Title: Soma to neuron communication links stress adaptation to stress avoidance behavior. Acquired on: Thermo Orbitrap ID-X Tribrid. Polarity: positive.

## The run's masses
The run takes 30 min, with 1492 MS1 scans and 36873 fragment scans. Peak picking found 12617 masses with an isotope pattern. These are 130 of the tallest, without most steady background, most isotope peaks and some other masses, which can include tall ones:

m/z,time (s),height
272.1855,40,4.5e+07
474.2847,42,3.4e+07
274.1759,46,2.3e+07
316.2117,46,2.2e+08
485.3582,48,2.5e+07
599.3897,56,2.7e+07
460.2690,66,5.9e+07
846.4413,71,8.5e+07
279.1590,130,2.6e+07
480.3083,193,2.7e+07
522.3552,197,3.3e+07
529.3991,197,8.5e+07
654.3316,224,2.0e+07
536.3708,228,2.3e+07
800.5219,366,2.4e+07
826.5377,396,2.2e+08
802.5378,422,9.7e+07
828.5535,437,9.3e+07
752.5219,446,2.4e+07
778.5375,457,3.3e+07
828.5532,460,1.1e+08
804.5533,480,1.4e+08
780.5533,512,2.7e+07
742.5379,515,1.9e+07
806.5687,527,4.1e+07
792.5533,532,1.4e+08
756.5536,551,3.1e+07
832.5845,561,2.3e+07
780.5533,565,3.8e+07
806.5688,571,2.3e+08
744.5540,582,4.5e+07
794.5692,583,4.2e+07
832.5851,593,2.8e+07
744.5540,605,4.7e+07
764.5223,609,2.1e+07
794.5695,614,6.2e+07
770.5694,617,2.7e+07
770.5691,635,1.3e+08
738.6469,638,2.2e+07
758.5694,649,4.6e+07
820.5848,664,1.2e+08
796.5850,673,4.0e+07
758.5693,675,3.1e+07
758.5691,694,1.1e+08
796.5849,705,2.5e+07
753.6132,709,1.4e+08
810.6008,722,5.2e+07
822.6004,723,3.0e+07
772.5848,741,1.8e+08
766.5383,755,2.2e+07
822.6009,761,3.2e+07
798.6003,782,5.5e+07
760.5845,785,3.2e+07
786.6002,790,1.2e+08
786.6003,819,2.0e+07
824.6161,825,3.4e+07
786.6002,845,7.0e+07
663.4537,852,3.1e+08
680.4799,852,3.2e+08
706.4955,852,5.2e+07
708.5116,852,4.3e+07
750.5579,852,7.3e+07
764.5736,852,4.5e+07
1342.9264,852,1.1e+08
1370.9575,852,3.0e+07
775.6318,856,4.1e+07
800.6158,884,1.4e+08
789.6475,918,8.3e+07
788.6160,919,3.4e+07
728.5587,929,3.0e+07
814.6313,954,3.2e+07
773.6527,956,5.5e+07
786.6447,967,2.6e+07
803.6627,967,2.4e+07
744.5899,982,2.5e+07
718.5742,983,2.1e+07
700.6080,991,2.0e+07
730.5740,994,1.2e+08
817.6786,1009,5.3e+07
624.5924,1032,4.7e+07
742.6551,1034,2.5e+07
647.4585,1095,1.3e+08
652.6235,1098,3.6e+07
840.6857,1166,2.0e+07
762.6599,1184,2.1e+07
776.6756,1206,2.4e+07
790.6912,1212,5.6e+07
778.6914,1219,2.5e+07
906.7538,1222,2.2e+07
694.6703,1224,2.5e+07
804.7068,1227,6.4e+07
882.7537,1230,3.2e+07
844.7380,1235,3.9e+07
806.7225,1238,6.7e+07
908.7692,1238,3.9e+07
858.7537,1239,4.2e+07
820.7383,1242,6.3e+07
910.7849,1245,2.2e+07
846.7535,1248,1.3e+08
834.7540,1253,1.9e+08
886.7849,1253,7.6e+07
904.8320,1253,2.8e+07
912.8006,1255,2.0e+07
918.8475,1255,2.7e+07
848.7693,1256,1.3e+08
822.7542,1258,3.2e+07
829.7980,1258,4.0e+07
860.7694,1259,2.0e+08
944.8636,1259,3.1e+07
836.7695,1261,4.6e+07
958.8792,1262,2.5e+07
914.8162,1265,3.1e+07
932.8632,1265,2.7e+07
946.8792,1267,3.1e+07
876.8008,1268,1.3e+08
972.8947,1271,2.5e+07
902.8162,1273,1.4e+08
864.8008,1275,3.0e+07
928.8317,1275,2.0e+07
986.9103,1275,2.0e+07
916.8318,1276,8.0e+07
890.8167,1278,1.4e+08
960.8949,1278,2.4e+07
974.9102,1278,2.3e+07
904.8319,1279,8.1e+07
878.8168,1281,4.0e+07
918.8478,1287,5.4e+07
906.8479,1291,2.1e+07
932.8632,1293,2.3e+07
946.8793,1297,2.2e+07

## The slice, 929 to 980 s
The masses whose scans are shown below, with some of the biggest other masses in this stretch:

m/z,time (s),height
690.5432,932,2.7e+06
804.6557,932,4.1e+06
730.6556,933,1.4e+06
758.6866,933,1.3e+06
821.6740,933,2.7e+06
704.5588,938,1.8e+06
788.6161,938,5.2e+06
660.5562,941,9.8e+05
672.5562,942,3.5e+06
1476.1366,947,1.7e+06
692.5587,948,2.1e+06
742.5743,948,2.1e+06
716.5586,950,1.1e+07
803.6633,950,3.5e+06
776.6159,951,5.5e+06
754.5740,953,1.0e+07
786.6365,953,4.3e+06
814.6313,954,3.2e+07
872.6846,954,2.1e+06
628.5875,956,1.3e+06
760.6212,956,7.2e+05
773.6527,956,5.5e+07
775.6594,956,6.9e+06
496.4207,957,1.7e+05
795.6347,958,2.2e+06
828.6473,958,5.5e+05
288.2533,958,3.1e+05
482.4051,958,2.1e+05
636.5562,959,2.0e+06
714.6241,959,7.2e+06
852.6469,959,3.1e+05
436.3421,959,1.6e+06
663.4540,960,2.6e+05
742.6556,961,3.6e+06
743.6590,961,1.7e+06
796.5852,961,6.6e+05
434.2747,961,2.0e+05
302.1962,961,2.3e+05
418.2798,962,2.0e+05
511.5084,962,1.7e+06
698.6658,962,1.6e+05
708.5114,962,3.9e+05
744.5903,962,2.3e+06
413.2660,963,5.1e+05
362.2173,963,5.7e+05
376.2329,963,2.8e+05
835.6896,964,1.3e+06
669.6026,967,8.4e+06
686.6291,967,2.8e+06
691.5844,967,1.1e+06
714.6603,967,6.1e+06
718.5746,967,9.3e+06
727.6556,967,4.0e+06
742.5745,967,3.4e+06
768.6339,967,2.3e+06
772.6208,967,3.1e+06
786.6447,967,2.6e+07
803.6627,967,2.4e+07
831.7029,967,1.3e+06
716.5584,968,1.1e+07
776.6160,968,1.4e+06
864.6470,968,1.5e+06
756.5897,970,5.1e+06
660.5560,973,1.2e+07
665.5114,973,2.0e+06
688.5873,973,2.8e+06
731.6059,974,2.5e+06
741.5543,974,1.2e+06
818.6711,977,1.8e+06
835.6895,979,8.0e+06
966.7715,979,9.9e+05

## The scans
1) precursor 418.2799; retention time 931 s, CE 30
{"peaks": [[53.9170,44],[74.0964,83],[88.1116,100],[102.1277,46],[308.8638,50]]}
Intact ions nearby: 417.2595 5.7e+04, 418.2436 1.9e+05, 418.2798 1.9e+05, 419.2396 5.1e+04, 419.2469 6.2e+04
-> Tentative composition C21H40NO7+. A better scan would help confirm this. The spectrum may be mixed.
Peak formulas, by exact mass: 74.0964: C4H12N+ | 88.1116: C5H14N+ | 102.1277: C6H16N+

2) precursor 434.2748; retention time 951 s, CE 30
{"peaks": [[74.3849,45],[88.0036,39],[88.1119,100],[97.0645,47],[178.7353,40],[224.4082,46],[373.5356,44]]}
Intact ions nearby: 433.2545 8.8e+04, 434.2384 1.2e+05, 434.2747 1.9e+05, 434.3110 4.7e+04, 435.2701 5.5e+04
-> Tentative composition C21H40NO8+.
Peak formulas, by exact mass: 88.0036: C2H2NO3+ | 88.1119: C5H14N+ | 97.0645: C6H9O+

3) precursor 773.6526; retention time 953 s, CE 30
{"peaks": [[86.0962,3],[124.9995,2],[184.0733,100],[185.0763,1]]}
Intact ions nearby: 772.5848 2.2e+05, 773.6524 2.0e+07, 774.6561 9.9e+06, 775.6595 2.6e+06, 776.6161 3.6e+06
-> [M+H]+ of SM 39:1;O2, C44H89N2O6P.
Peak formulas, by exact mass: 184.0733: C5H15NO4P+

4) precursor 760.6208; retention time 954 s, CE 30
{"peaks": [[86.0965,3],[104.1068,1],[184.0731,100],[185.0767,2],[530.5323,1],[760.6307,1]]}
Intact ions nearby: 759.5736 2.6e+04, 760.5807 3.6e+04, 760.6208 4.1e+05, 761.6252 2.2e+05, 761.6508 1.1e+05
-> ether phosphatidylcholine; PC O-35:1; C43H86NO7P; [M+H]+.
Peak formulas, by exact mass: 184.0731: C5H15NO4P+

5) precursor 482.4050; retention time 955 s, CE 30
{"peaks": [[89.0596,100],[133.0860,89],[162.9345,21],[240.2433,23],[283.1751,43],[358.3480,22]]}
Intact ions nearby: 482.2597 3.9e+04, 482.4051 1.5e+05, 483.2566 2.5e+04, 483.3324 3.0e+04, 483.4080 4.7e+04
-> C25H56NO7+; most likely C25H52O7 as [M+NH4]+. No structure assigned.
Peak formulas, by exact mass: 283.1751: C12H27O7+

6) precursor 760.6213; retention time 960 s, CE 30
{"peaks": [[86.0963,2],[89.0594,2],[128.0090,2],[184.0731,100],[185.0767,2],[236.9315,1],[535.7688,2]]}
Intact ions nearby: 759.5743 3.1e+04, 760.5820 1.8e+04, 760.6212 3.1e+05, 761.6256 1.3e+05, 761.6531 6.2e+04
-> ether phosphatidylcholine; PC O-35:1; C43H86NO7P; [M+H]+. Only the total of carbons and double bonds is known.
Peak formulas, by exact mass: 184.0731: C5H15NO4P+

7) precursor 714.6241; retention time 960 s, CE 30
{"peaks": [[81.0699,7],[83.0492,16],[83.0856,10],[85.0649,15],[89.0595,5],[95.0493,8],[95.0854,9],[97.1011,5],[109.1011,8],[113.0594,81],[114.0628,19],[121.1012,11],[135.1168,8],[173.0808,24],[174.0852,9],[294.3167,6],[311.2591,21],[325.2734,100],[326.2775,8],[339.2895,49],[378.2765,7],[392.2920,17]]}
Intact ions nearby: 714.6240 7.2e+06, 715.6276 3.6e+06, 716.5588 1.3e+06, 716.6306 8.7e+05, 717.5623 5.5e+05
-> Composition C42H84NO7+; not identified further.
Peak formulas, by exact mass: 81.0699: C6H9+ | 83.0492: C5H7O+ | 83.0856: C6H11+ | 85.0649: C5H9O+ | 95.0493: C6H7O+ | 95.0854: C7H11+ | 97.1011: C7H13+ | 109.1011: C8H13+ | 113.0594: C6H9O2+ | 121.1012: C9H13+ | 135.1168: C10H15+ | 173.0808: C8H13O4+ | 325.2734: C20H37O3+ | 339.2895: C21H39O3+ | 392.2920: C24H40O4+•

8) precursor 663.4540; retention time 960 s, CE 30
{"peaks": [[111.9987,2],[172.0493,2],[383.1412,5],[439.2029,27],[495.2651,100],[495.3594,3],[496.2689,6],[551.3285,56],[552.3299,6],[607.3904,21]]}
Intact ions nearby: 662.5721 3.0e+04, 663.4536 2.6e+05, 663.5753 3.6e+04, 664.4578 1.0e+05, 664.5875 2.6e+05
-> Level 2: Tris(2,4-di-tert-butylphenyl)phosphate | C42H63O4P | [M+H]+ | CC(C)(C)c1ccc(OP(=O)(Oc2ccc(C(C)(C)C)cc2C(C)(C)C)Oc2ccc(C(C)(C)C)cc2C(C)(C)C)c(C(C)(C)C)c1.
Peak formulas, by exact mass: 439.2029: C26H32O4P+ | 495.2651: C30H40O4P+ | 551.3285: C34H48O4P+ | 607.3904: C38H56O4P+

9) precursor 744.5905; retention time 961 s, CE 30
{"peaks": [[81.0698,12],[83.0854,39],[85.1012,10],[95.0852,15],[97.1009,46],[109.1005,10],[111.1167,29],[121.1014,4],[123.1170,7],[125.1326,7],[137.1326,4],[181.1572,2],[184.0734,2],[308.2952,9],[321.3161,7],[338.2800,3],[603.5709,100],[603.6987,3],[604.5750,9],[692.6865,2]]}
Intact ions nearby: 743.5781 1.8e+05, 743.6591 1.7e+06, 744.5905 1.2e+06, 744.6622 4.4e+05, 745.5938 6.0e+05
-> Composition C42H83NO7P+; not identified further.
Peak formulas, by exact mass: 81.0698: C6H9+ | 83.0854: C6H11+ | 85.1012: C6H13+ | 95.0852: C7H11+ | 97.1009: C7H13+ | 109.1005: C8H13+ | 111.1167: C8H15+ | 123.1170: C9H15+ | 125.1326: C9H17+ | 308.2952: C20H38NO+ | 603.5709: C40H75O3+

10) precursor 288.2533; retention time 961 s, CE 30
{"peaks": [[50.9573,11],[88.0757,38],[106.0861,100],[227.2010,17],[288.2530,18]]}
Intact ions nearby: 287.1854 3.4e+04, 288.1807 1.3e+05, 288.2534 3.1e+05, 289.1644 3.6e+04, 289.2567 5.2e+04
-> [M+H]+ of C16H33NO3: Lauryl diethanolamide, CCCCCCCCCCCC(=O)N(CCO)CCO, or an isomer much like it.
Peak formulas, by exact mass: 88.0757: C4H10NO+ | 106.0861: C4H12NO2+ | 227.2010: C14H27O2+ | 288.2530: precursor
Ranked candidates for C16H33NO3 [M+H]+: Lauryl diethanolamide, CCCCCCCCCCCC(=O)N(CCO)CCO: 0.16 | other: 0.84

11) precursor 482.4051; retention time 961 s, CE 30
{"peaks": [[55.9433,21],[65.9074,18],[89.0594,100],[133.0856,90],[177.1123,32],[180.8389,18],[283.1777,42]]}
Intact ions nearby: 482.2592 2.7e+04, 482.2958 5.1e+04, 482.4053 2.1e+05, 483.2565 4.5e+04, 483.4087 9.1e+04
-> C25H56NO7+; most likely C25H52O7 as [M+NH4]+. No structure assigned.
Ranked candidates for C25H52O7 [M+NH4]+: CCCCCCCCCCCCCOCCOCCOCCOCCOCCOCCO: 0.28 | CCCCCCCCCCCC(C)OCCOCCOCCOCCOCCOCCO (in silico): 0.06 | other: 0.66

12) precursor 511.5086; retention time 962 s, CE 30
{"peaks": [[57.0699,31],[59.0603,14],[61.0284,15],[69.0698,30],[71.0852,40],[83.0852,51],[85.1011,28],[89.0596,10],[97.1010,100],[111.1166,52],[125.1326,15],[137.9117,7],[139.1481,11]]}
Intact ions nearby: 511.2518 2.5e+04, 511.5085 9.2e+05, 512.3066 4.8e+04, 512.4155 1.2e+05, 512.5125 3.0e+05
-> Tentative composition C33H67O3+.
Peak formulas, by exact mass: 57.0699: C4H9+ | 61.0284: C2H5O2+ | 69.0698: C5H9+ | 71.0852: C5H11+ | 83.0852: C6H11+ | 85.1011: C6H13+ | 97.1010: C7H13+ | 111.1166: C8H15+ | 125.1326: C9H17+ | 139.1481: C10H19+

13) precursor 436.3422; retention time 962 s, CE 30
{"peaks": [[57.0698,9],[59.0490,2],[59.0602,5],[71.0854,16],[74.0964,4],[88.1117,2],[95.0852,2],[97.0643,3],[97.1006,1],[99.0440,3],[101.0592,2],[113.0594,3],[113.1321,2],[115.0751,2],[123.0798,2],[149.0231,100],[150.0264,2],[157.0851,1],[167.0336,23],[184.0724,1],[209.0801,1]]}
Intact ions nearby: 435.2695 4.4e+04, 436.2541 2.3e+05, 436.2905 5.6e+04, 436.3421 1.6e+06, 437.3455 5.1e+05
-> C26H46NO4+; most likely C26H42O4 as [M+NH4]+. No structure assigned.
Peak formulas, by exact mass: 57.0698: C4H9+ | 71.0854: C5H11+ | 149.0231: C8H5O3+ | 167.0336: C8H7O4+

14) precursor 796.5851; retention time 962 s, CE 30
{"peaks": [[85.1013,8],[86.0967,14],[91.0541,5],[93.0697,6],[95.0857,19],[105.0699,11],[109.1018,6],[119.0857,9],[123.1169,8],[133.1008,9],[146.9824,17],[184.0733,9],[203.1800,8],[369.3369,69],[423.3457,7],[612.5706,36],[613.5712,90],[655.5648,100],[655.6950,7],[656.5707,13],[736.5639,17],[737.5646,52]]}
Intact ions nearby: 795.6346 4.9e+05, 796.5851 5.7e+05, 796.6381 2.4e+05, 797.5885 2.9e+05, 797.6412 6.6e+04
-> Composition C45H83NO8P+; not identified further.
Peak formulas, by exact mass: 85.1013: C6H13+ | 86.0967: C5H12N+ | 91.0541: C7H7+ | 93.0697: C7H9+ | 95.0857: C7H11+ | 105.0699: C8H9+ | 109.1018: C8H13+ | 119.0857: C9H11+ | 123.1169: C9H15+ | 133.1008: C10H13+ | 184.0733: C5H15NO4P+ | 203.1800: C15H23+ | 423.3457: C26H47O4+ | 612.5706: C41H74NO2+ | 655.5648: C43H75O4+ | 736.5639: C43H79NO6P+

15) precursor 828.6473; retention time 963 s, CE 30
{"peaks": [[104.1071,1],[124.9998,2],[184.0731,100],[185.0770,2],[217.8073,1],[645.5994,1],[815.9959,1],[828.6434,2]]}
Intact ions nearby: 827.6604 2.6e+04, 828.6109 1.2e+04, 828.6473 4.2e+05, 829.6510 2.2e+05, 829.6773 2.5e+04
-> Composition C47H91NO8P+; not identified further.
Peak formulas, by exact mass: 184.0731: C5H15NO4P+ | 828.6434: precursor

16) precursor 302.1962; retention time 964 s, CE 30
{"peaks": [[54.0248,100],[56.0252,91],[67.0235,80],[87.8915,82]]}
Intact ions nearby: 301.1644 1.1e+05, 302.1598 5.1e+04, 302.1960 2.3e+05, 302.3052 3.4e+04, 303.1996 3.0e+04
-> Tentative composition C15H28NO5+. A better scan would help confirm this. Much of the strong signal is not assigned to this ion.

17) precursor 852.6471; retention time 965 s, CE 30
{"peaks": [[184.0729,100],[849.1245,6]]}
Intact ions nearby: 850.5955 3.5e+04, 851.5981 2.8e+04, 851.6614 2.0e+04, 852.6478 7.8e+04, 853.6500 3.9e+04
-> C49H91NO8P+; most likely C49H90NO8P as [M+H]+. No structure assigned. A better scan would help confirm this.
Peak formulas, by exact mass: 184.0729: C5H15NO4P+

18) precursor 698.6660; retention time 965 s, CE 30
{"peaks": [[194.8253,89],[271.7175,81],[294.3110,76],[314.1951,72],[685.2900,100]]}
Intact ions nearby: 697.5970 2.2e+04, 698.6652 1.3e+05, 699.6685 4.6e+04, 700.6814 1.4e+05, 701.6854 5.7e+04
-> Tentative composition C43H88NO5+. Much of the strong signal is not assigned to this ion.

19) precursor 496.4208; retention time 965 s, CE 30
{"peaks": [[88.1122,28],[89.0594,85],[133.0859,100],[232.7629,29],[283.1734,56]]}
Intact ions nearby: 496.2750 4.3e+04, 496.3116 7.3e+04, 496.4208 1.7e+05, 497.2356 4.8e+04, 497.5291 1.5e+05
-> Tentative composition C26H58NO7+.

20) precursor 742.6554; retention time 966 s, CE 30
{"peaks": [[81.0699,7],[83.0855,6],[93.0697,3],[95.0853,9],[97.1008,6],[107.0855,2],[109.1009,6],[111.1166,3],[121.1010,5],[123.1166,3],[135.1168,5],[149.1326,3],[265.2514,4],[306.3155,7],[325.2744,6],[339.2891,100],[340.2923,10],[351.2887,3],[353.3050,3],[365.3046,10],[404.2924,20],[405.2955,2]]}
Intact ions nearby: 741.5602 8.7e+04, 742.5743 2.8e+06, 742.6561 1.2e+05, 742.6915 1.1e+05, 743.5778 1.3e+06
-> Ranked ion formulas (unconfirmed): C44H88NO7+ 0.92. Under C44H88NO7+: assigned ions: 365.3046 C23H41O3+, 339.2891 C21H39O3+, 306.3155 C21H40N+, 265.2514 C18H33O+, 135.1168 C10H15+, 121.1010 C9H13+, 109.1009 C8H13+, 97.1008 C7H13+, 95.0853 C7H11+, 83.0855 C6H11+, 81.0699 C6H9+. The spectrum may be mixed.

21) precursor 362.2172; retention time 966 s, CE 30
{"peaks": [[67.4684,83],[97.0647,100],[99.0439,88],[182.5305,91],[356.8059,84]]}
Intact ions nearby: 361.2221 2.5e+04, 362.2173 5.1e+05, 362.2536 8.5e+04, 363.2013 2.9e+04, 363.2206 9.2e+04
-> Composition C17H32NO7+; not identified further. Much of the strong signal is not assigned to this ion.

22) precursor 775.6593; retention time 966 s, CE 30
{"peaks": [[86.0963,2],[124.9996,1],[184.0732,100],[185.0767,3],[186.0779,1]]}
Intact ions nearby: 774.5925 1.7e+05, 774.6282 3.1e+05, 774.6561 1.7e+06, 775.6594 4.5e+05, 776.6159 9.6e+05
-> A weak lead: SM 39:1;O2, C44H89N2O6P, [M+H]+. What was isolated is the M+2 isotope of that ion.

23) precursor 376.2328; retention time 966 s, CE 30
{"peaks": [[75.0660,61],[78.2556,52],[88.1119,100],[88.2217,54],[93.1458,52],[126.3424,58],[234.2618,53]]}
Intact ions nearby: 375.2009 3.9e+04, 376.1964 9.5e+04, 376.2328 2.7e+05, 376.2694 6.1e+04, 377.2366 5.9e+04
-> Tentative composition C18H34NO7+. A better scan would help confirm this. Much of the strong signal is not assigned to this ion.

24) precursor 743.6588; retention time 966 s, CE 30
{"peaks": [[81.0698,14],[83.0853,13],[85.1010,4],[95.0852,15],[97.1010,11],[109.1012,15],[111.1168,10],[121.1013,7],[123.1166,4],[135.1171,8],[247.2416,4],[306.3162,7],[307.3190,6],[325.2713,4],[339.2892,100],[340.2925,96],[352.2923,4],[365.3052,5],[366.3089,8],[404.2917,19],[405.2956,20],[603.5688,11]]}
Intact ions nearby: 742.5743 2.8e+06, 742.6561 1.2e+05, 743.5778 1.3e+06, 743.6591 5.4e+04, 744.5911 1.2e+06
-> Low-mass fragments fit 135.1171 C10H15+, 121.1013 C9H13+, 111.1168 C8H15+, 109.1012 C8H13+, 97.1010 C7H13+, 95.0852 C7H11+, 83.0853 C6H11+, 81.0698 C6H9+. The spectrum may be mixed.

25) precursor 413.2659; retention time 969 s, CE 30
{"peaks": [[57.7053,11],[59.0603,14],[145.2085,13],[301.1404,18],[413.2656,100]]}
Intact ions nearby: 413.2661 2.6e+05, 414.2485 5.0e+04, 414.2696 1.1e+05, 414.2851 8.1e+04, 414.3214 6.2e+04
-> Composition C24H38NaO4+; not identified further. A better scan would help confirm this.

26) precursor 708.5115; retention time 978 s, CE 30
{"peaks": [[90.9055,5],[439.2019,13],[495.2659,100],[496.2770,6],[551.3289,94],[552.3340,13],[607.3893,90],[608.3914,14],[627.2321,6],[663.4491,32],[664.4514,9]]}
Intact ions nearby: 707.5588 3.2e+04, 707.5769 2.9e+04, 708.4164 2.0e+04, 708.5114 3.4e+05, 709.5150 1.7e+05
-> Ranked ion formulas (unconfirmed): C44H71NO4P+ 0.33.

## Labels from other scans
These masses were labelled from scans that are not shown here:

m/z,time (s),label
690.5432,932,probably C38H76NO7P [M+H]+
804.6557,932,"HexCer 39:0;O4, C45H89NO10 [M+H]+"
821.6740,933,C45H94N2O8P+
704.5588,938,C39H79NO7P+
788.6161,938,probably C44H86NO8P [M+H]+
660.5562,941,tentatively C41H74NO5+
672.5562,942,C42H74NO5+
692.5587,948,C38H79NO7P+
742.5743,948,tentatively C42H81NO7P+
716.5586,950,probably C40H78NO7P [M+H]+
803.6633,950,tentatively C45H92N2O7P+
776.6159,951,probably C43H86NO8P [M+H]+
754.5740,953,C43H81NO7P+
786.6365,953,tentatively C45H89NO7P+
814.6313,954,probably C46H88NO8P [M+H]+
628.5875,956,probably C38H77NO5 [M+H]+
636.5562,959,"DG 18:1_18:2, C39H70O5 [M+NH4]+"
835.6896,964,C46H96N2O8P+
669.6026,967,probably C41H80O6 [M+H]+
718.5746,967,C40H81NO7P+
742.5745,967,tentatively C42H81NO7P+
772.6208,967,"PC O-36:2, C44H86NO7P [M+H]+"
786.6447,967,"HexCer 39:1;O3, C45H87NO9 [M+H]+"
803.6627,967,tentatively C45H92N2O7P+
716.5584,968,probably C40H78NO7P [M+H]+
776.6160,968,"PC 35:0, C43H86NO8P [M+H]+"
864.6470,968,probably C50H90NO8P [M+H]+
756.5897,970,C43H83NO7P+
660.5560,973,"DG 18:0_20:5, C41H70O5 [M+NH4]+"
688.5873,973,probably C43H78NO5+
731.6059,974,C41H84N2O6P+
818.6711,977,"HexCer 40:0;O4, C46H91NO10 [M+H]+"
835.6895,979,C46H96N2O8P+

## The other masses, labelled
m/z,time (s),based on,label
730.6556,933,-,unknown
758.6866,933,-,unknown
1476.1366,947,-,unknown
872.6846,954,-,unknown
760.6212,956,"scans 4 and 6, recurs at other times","PC O-35:1, C43H86NO7P [M+H]+ (perhaps background, or a peak's tail)"
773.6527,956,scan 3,"SM 39:1;O2, C44H89N2O6P [M+H]+"
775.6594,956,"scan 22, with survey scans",probably an isotope peak of 773.6527
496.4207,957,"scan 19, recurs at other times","tentatively C26H58NO7+ (perhaps background, or a peak's tail)"
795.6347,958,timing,probably [M+Na]+ of the molecule that gives 773.6527 (SM 39:1;O2)
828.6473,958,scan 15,C47H91NO8P+
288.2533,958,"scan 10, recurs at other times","Lauryl diethanolamide or an isomer, C16H33NO3 [M+H]+, usually a lab contaminant (perhaps background, or a peak's tail)"
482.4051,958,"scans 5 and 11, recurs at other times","probably C25H52O7 [M+NH4]+ (perhaps background, or a peak's tail)"
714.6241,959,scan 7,C42H84NO7+
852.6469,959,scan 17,probably C49H90NO8P [M+H]+
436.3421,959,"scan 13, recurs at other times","probably C26H42O4 [M+NH4]+ (perhaps background, or a peak's tail)"
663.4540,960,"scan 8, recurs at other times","putatively Tris(2,4-di-tert-butylphenyl)phosphate, C42H63O4P [M+H]+, usually a lab contaminant (perhaps background, or a peak's tail)"
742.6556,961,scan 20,unknown
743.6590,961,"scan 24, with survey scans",probably an isotope peak of 742.6556
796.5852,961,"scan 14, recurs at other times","C45H83NO8P+ (perhaps background, or a peak's tail)"
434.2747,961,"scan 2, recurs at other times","tentatively C21H40NO8+ (perhaps background, or a peak's tail)"
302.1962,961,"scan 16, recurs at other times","tentatively C15H28NO5+ (the spectrum may be mixed) (perhaps background, or a peak's tail)"
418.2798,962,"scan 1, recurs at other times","tentatively C21H40NO7+ (the spectrum may be mixed) (perhaps background, or a peak's tail)"
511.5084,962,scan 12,tentatively C33H67O3+
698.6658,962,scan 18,tentatively C43H88NO5+ (the spectrum may be mixed)
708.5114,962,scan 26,unknown
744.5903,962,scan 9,C42H83NO7P+
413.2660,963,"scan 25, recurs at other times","probably C24H38NaO4+ (perhaps background, or a peak's tail)"
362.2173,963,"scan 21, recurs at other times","probably C17H32NO7+ (the spectrum may be mixed) (perhaps background, or a peak's tail)"
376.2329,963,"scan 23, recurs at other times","tentatively C18H34NO7+ (the spectrum may be mixed) (perhaps background, or a peak's tail)"
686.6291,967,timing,probably [M+NH4]+ of the molecule that gives 669.6026 (C41H80O6)
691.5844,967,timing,probably [M+Na]+ of the molecule that gives 669.6026 (C41H80O6)
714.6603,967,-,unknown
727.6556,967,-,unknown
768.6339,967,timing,probably [M+H-H2O]+ of the molecule that gives 786.6447 (HexCer 39:1;O3)
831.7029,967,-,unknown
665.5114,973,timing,probably [M+Na]+ of the molecule that gives 660.5560 (DG 18:0_20:5)
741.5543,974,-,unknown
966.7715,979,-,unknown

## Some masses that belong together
- At 956 s, 2 masses probably come from one molecule, SM 39:1;O2 (C44H89N2O6P): 773.6527 [M+H]+ and 795.6347 [M+Na]+.
- At 967 s, 2 masses probably come from one molecule, HexCer 39:1;O3 (C45H87NO9): 786.6447 [M+H]+ and 768.6339 [M+H-H2O]+.
- At 967 s, 3 masses probably come from one molecule, C41H80O6: 669.6026 [M+H]+, 691.5844 [M+Na]+ and 686.6291 [M+NH4]+.
- At 973 s, 2 masses probably come from one molecule, DG 18:0_20:5 (C41H70O5): 660.5560 [M+NH4]+ and 665.5114 [M+Na]+.